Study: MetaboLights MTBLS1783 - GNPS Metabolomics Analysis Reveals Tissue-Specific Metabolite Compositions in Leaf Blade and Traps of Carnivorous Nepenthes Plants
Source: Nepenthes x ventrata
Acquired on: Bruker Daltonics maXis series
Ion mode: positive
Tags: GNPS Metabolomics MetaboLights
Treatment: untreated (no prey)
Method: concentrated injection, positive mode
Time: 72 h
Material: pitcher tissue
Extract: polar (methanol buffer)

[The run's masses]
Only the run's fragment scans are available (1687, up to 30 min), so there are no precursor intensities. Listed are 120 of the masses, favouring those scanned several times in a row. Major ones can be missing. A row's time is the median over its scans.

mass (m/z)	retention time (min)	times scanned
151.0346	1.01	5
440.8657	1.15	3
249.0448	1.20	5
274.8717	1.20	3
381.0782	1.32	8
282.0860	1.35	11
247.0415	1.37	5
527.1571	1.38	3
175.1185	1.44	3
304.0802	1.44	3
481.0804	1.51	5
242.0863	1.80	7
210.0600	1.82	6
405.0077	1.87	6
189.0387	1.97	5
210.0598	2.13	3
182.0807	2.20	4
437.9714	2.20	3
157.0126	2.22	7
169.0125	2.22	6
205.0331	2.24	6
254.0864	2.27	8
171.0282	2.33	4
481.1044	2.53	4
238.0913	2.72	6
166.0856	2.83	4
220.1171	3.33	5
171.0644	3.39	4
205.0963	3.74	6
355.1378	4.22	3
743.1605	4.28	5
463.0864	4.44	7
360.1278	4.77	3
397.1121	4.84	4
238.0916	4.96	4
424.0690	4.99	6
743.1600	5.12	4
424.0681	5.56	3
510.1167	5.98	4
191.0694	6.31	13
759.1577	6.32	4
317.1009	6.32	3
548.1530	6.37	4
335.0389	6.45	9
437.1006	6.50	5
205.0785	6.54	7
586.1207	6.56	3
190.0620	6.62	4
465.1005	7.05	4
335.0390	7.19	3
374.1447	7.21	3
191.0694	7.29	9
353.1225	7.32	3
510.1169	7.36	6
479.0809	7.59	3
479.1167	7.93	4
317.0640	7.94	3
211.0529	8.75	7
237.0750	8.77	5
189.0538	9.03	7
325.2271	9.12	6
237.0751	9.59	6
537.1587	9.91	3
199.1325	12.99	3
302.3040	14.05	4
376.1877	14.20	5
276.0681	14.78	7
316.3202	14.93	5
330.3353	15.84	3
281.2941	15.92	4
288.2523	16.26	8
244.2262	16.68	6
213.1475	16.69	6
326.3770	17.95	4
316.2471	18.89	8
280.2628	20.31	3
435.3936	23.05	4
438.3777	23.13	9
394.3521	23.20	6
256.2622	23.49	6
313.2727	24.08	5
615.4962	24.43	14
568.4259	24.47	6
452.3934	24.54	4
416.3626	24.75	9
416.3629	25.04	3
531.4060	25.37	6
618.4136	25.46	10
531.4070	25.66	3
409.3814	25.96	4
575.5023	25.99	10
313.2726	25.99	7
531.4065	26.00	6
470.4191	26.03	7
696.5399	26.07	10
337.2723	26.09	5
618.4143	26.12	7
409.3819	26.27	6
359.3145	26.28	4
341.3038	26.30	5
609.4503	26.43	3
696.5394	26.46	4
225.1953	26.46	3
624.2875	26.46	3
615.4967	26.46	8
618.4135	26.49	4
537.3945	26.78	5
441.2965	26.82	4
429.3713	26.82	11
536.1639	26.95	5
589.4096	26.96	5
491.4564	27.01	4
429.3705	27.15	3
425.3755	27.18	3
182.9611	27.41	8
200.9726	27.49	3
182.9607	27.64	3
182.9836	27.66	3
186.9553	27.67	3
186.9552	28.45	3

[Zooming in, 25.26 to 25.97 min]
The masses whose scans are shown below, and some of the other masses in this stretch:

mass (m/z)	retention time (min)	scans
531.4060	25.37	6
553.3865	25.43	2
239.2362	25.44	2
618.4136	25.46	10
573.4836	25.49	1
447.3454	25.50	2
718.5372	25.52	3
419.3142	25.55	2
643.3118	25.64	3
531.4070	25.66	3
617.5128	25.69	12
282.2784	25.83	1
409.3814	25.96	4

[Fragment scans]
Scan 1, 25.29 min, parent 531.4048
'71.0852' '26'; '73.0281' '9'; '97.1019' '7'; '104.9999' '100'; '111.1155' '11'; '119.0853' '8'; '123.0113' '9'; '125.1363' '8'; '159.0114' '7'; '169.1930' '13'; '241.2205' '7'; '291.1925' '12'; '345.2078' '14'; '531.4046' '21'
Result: Ion C30H59O5S+, likely [M+H]+ of C30H58O5S; structure open.
Peak formulas, by exact mass:
  531.4046: C30H59O5S+ (precursor)
  345.2078: C18H33O4S+
  291.1925: C18H27O3+
  159.0114: C6H7O3S+
  123.0113: C3H7O3S+
  119.0853: C9H11+
  111.1155: C8H15+
  104.9999: C3H5O2S+
  97.1019: C7H13+
  73.0281: C3H5O2+
  71.0852: C5H11+

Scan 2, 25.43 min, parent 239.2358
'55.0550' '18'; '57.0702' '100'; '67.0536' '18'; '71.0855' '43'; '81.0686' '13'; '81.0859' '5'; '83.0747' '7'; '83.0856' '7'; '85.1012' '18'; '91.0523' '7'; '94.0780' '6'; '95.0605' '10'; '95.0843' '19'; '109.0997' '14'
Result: Composition C16H31O+; not identified further.
Peak formulas, by exact mass:
  109.0997: C8H13+
  95.0843: C7H11+
  85.1012: C6H13+
  83.0856: C6H11+
  81.0686: C6H9+
  71.0855: C5H11+
  67.0536: C5H7+
  57.0702: C4H9+
  55.0550: C4H7+

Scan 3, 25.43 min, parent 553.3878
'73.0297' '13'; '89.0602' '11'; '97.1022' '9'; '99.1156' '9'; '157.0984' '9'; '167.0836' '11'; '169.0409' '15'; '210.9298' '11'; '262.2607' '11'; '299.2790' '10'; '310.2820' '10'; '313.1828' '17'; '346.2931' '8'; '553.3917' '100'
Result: Appears at about the same time as scan 1, and together they fit one molecule, C30H58O5S, as [M+H]+ there and [M+Na]+ here. The ion is then C30H58NaO5S+.

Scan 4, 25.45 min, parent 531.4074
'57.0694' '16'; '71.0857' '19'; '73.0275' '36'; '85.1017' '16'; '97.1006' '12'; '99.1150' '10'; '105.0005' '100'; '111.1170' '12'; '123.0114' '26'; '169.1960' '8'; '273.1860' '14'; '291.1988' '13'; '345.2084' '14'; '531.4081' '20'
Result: Level 3: C30H58O5S | [M+H]+ | CCCCCCCCCCCCOC(=O)CCSCCC(=O)OCCCCCCC(O)CCCCC or isomer Chain isomers are possible.
Peak formulas, by exact mass:
  531.4081: C30H59O5S+ (precursor)
  345.2084: C18H33O4S+
  291.1988: C15H31O3S+
  169.1960: C12H25+
  123.0114: C3H7O3S+
  111.1170: C8H15+
  105.0005: C3H5O2S+
  97.1006: C7H13+
  85.1017: C6H13+
  73.0275: C3H5O2+
  71.0857: C5H11+

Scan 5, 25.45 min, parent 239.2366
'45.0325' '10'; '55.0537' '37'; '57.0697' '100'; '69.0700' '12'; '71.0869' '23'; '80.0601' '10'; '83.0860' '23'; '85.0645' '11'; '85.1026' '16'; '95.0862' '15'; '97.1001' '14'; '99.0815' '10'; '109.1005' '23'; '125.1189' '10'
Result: Composition C16H31O+; not identified further.
Peak formulas, by exact mass:
  109.1005: C8H13+
  97.1001: C7H13+
  95.0862: C7H11+
  85.0645: C5H9O+
  83.0860: C6H11+
  69.0700: C5H9+
  57.0697: C4H9+
  55.0537: C4H7+
  45.0325: C2H5O+

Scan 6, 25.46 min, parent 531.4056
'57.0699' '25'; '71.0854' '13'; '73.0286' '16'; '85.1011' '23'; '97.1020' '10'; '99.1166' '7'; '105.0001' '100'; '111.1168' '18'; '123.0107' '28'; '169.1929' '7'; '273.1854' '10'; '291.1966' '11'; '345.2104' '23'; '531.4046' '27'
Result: [M+H]+ of C30H58O5S; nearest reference C(CCCCCC)CCCCCOC(=O)CCSCCC(=O)OCCCCCCC(O)CCCCC, or a close isomer. The spectrum does not place double bonds or branches.
Peak formulas, by exact mass:
  531.4046: C30H59O5S+ (precursor)
  345.2104: C18H33O4S+
  123.0107: C3H7O3S+
  111.1168: C8H15+
  105.0001: C3H5O2S+
  99.1166: C7H15+
  97.1020: C7H13+
  85.1011: C6H13+
  73.0286: C3H5O2+
  71.0854: C5H11+

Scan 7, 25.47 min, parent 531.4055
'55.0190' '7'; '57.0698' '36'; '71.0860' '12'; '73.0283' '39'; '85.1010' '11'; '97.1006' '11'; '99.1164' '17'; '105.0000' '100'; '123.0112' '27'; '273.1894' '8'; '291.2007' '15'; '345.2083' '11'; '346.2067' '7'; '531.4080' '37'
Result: [M+H]+ of C30H58O5S; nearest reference CCCCCCCCCCCCOC(=O)CCSCCC(=O)OCCCCCCC(O)CCCCC, or a close isomer. The spectrum does not place double bonds or branches.
Peak formulas, by exact mass:
  531.4080: C30H59O5S+ (precursor)
  345.2083: C18H33O4S+
  273.1894: C15H29O2S+
  123.0112: C3H7O3S+
  105.0000: C3H5O2S+
  99.1164: C7H15+
  97.1006: C7H13+
  85.1010: C6H13+
  73.0283: C3H5O2+
  71.0860: C5H11+

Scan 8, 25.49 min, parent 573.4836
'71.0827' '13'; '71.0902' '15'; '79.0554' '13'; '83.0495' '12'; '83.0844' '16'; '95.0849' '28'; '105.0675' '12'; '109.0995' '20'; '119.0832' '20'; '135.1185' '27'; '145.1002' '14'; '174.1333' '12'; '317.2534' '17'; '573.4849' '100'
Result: Best ion formula, uncertain: C37H65O4+.

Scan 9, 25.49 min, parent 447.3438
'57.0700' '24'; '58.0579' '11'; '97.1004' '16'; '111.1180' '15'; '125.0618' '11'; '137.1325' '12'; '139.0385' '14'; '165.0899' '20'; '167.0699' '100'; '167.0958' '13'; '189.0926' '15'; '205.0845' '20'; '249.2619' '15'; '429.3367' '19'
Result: Composition C28H47O4+; not identified further. This scan alone may not settle the call.
Peak formulas, by exact mass:
  429.3367: C28H45O3+
  205.0845: C12H13O3+
  167.0699: C9H11O3+
  165.0899: C10H13O2+
  139.0385: C7H7O3+
  137.1325: C10H17+
  97.1004: C7H13+
  57.0700: C4H9+

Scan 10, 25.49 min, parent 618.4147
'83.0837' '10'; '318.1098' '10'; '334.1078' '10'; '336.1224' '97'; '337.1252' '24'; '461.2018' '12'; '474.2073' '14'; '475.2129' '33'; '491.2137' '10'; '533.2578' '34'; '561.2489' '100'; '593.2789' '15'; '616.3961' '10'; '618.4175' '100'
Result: Unassigned.

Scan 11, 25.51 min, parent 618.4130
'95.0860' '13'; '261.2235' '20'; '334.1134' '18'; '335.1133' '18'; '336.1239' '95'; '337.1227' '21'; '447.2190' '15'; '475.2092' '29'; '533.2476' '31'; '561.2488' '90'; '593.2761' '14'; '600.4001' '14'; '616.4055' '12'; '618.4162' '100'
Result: Neutral losses: H2O to 600.4001. Fragments with one fitting formula: 95.0860 C7H11+.

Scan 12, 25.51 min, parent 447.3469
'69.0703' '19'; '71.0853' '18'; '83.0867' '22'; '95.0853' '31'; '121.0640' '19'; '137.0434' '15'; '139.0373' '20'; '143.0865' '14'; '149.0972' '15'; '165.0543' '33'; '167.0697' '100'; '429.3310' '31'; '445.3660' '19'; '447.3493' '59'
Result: Best ion formula, uncertain: C28H47O4+.

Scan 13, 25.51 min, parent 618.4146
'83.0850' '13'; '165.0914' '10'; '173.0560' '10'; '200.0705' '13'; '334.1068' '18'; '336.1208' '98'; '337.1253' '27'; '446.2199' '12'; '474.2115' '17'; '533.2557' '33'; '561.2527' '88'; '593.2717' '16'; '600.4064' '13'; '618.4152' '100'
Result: Neutral losses: H2O to 600.4064. Fragments with one fitting formula: 83.0850 C6H11+.

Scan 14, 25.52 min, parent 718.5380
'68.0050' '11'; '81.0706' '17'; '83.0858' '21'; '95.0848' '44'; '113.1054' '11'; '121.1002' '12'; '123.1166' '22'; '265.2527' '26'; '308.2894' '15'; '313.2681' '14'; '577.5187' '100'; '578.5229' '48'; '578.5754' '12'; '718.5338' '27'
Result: Composition C39H77NO8P+; not identified further.
Peak formulas, by exact mass:
  718.5338: C39H77NO8P+ (precursor)
  577.5187: C37H69O4+
  265.2527: C18H33O+
  123.1166: C9H15+
  121.1002: C9H13+
  95.0848: C7H11+
  83.0858: C6H11+
  81.0706: C6H9+

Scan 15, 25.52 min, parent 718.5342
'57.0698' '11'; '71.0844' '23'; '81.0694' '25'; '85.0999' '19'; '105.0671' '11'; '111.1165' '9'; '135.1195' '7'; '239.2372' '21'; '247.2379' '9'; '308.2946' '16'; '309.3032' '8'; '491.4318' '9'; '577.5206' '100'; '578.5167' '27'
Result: PE 34:1, C39H76NO8P, [M+H]+; phosphatidylethanolamine by its class-specific fragments. Only the total of carbons and double bonds is known.
Peak formulas, by exact mass:
  577.5206: C37H69O4+
  308.2946: C20H38NO+
  239.2372: C16H31O+
  111.1165: C8H15+
  85.0999: C6H13+
  81.0694: C6H9+
  71.0844: C5H11+
  57.0698: C4H9+

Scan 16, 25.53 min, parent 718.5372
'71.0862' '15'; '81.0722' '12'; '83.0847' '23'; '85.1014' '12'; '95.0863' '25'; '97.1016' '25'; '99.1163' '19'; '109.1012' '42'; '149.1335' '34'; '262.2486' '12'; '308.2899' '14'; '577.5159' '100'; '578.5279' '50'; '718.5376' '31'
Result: Fragments are those of a phosphatidylethanolamine. Mass fits PE 34:1, C39H76NO8P, as [M+H]+.
Peak formulas, by exact mass:
  578.5279: C33H73NO4P+
  577.5159: C37H69O4+
  109.1012: C8H13+
  99.1163: C7H15+
  97.1016: C7H13+
  95.0863: C7H11+
  85.1014: C6H13+
  83.0847: C6H11+
  71.0862: C5H11+

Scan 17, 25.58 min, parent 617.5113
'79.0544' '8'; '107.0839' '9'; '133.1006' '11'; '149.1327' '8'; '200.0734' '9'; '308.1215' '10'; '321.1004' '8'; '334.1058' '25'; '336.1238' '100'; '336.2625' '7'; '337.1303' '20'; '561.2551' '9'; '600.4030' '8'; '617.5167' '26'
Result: Best ion formula, uncertain: C39H69O5+. This scan alone may not settle the call. Some main peaks are unassigned, so the spectrum may be mixed.

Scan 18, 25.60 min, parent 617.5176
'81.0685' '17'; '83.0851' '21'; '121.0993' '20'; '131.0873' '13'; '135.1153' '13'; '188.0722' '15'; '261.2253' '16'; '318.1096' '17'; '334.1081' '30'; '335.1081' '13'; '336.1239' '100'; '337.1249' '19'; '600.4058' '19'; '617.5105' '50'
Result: Fragments with one fitting formula: 83.0851 C6H11+.

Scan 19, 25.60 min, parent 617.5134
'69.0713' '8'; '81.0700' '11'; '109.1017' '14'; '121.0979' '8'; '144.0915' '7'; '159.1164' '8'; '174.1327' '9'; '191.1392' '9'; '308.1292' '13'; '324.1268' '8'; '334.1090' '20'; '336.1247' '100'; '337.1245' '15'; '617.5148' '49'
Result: Best ion formula, uncertain: C39H69O5+. This scan alone may not settle the call. Some main peaks are unassigned, so the spectrum may be mixed.

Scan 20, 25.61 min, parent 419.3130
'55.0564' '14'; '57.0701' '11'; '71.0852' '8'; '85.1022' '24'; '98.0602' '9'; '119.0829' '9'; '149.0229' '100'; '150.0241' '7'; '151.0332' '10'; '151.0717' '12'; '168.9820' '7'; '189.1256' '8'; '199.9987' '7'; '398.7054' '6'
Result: Best ion formula, uncertain: C26H43O4+.
Peak formulas, by exact mass:
  189.1256: C13H17O+
  149.0229: C8H5O3+
  71.0852: C5H11+
  57.0701: C4H9+
Ranked candidates for C26H42O4 [M+H]+:
  Diisononyl phthalate, CC(C)CCCCCCOC(=O)c1ccccc1C(=O)OCCCCCCC(C)C 13%
  Octyl decyl phthalate, CCCCCCCCCCOC(=O)c1ccccc1C(=O)OCCCCCCCC 3%
  other 84%

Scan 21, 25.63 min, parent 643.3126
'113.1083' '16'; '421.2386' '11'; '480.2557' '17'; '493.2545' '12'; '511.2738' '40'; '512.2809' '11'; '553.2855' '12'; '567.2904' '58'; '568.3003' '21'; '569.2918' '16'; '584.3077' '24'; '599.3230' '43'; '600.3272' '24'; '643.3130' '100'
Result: Neutral losses: CO2 to 599.3230, C5H8O4 to 511.2738. Fragments with one fitting formula: 113.1083 C6H13N2+.

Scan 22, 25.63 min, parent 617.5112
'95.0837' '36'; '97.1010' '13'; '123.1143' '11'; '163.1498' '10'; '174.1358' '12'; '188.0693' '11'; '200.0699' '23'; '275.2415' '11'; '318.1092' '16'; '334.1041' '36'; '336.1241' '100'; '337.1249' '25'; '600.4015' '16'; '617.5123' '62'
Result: Best ion formula, uncertain: C39H69O5+. This scan alone may not settle the call. Some main peaks are unassigned, so the spectrum may be mixed.

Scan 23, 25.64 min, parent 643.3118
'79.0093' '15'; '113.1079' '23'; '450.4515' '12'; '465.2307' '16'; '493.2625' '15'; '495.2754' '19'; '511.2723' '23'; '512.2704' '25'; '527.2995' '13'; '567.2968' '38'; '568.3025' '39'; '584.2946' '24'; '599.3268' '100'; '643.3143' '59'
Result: Neutral losses: C5H8O4 to 511.2723. Fragments with one fitting formula: 113.1079 C6H13N2+.

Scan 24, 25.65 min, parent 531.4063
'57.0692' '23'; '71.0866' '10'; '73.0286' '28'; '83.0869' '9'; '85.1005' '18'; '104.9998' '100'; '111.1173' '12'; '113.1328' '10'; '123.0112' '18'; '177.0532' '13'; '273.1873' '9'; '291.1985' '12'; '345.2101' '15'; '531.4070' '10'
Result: Level 3: C30H58O5S | [M+H]+ | CCCCCCCCCCCCOC(=O)CCSCCC(=O)OCCCCCCC(O)CCCCC or isomer Chain isomers are possible.
Peak formulas, by exact mass:
  531.4070: C30H59O5S+ (precursor)
  345.2101: C18H33O4S+
  291.1985: C15H31O3S+
  273.1873: C15H29O2S+
  123.0112: C3H7O3S+
  113.1328: C8H17+
  111.1173: C8H15+
  104.9998: C3H5O2S+
  85.1005: C6H13+
  73.0286: C3H5O2+

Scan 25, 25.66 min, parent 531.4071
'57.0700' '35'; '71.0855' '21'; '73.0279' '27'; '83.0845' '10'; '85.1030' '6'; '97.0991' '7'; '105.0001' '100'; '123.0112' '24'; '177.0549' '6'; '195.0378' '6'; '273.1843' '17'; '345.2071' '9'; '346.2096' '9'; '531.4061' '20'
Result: Level 3: C30H58O5S | [M+H]+ | CCCCCCCCCCCCOC(=O)CCSCCC(=O)OCCCCCCC(O)CCCCC or isomer Chain, branch and double-bond positions are not determined.
Peak formulas, by exact mass:
  531.4061: C30H59O5S+ (precursor)
  345.2071: C18H33O4S+
  273.1843: C18H25O2+
  123.0112: C3H7O3S+
  105.0001: C3H5O2S+
  83.0845: C6H11+
  73.0279: C3H5O2+
  71.0855: C5H11+

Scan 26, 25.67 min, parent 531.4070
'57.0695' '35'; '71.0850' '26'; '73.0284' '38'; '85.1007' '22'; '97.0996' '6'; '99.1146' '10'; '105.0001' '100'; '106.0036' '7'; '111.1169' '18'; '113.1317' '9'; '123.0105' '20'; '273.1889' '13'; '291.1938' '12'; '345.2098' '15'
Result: Level 3: C30H58O5S | [M+H]+ | CCCCCCCCCCCCOC(=O)CCSCCC(=O)OCCCCCCC(O)CCCCC or isomer The spectrum does not place double bonds or branches.
Peak formulas, by exact mass:
  345.2098: C18H33O4S+
  291.1938: C18H27O3+
  273.1889: C15H29O2S+
  123.0105: C3H7O3S+
  113.1317: C8H17+
  111.1169: C8H15+
  105.0001: C3H5O2S+
  85.1007: C6H13+
  73.0284: C3H5O2+
  71.0850: C5H11+

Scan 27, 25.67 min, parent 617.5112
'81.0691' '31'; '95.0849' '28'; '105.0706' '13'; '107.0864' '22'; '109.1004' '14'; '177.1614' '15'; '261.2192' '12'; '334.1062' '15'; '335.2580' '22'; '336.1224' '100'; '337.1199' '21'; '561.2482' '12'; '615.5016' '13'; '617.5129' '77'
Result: Best ion formula, uncertain: C39H69O5+.

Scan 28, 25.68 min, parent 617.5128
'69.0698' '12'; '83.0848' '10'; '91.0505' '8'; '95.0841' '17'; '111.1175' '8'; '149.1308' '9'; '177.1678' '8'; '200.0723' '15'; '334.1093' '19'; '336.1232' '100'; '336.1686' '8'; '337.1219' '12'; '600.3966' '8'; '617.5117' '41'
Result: Best ion formula, uncertain: C39H69O5+. This scan alone may not settle the call. Some main peaks are unassigned, so the spectrum may be mixed.

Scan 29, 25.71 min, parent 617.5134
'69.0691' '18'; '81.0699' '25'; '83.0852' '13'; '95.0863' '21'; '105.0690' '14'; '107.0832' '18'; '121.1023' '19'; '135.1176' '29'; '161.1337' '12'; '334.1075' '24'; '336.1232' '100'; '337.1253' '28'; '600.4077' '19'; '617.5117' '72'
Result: Best ion formula, uncertain: C39H69O5+. This scan alone may not settle the call.

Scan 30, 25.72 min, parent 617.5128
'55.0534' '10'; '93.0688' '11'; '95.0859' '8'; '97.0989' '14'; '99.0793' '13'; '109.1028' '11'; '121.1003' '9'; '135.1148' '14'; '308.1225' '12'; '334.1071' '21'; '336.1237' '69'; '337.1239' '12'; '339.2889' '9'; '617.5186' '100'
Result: Fragments with one fitting formula: 95.0859 C7H11+, 55.0534 C4H7+.

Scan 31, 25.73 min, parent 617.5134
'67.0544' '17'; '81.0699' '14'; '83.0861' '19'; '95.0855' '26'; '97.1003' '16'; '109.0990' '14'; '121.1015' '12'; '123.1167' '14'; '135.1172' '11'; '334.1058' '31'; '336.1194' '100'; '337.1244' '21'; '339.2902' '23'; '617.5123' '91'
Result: Best ion formula, uncertain: C39H69O5+.

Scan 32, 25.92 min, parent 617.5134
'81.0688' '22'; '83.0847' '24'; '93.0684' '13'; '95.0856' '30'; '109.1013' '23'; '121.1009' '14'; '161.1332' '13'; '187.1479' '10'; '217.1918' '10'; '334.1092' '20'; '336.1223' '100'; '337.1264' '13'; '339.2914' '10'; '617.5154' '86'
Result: Best ion formula, uncertain: C39H69O5+.

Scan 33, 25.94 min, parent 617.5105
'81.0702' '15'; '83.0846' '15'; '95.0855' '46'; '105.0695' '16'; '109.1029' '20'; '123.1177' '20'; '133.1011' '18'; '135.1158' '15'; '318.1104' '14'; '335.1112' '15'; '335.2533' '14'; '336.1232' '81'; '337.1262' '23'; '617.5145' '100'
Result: Best ion formula, uncertain: C39H69O5+.

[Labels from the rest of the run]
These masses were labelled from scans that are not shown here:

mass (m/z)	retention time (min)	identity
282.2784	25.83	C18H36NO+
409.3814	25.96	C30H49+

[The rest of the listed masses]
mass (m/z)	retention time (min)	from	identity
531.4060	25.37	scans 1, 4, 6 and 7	tentatively CCCCCCCCCCCCOC(=O)CCSCCC(=O)OCCCCCCC(O)CCCCC or an isomer, C30H58O5S [M+H]+, usually a lab contaminant
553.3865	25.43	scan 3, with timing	probably [M+Na]+ of the molecule that gives 531.4060 (tentatively CCCCCCCCCCCCOC(=O)CCSCCC(=O)OCCCCCCC(O)CCCCC or an isomer), usually a lab contaminant
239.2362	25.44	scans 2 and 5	C16H31O+
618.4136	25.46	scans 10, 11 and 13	no label
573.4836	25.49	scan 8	tentatively C37H65O4+
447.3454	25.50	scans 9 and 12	probably C28H47O4+
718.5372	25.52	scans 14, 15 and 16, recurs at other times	PE 34:1, C39H76NO8P [M+H]+ (perhaps background, or a peak's tail)
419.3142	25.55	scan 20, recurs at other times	tentatively C26H43O4+ (perhaps background, or a peak's tail)
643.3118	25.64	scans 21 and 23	no label
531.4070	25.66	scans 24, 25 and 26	tentatively CCCCCCCCCCCCOC(=O)CCSCCC(=O)OCCCCCCC(O)CCCCC or an isomer, C30H58O5S [M+H]+, usually a lab contaminant
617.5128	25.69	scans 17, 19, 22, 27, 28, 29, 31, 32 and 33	tentatively C39H69O5+ (the spectrum may be mixed)

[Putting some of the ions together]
- At 25.37 min, 2 masses probably come from one molecule, tentatively CCCCCCCCCCCCOC(=O)CCSCCC(=O)OCCCCCCC(O)CCCCC or an isomer (C30H58O5S), usually a lab contaminant: 531.4060 [M+H]+ and 553.3865 [M+Na]+.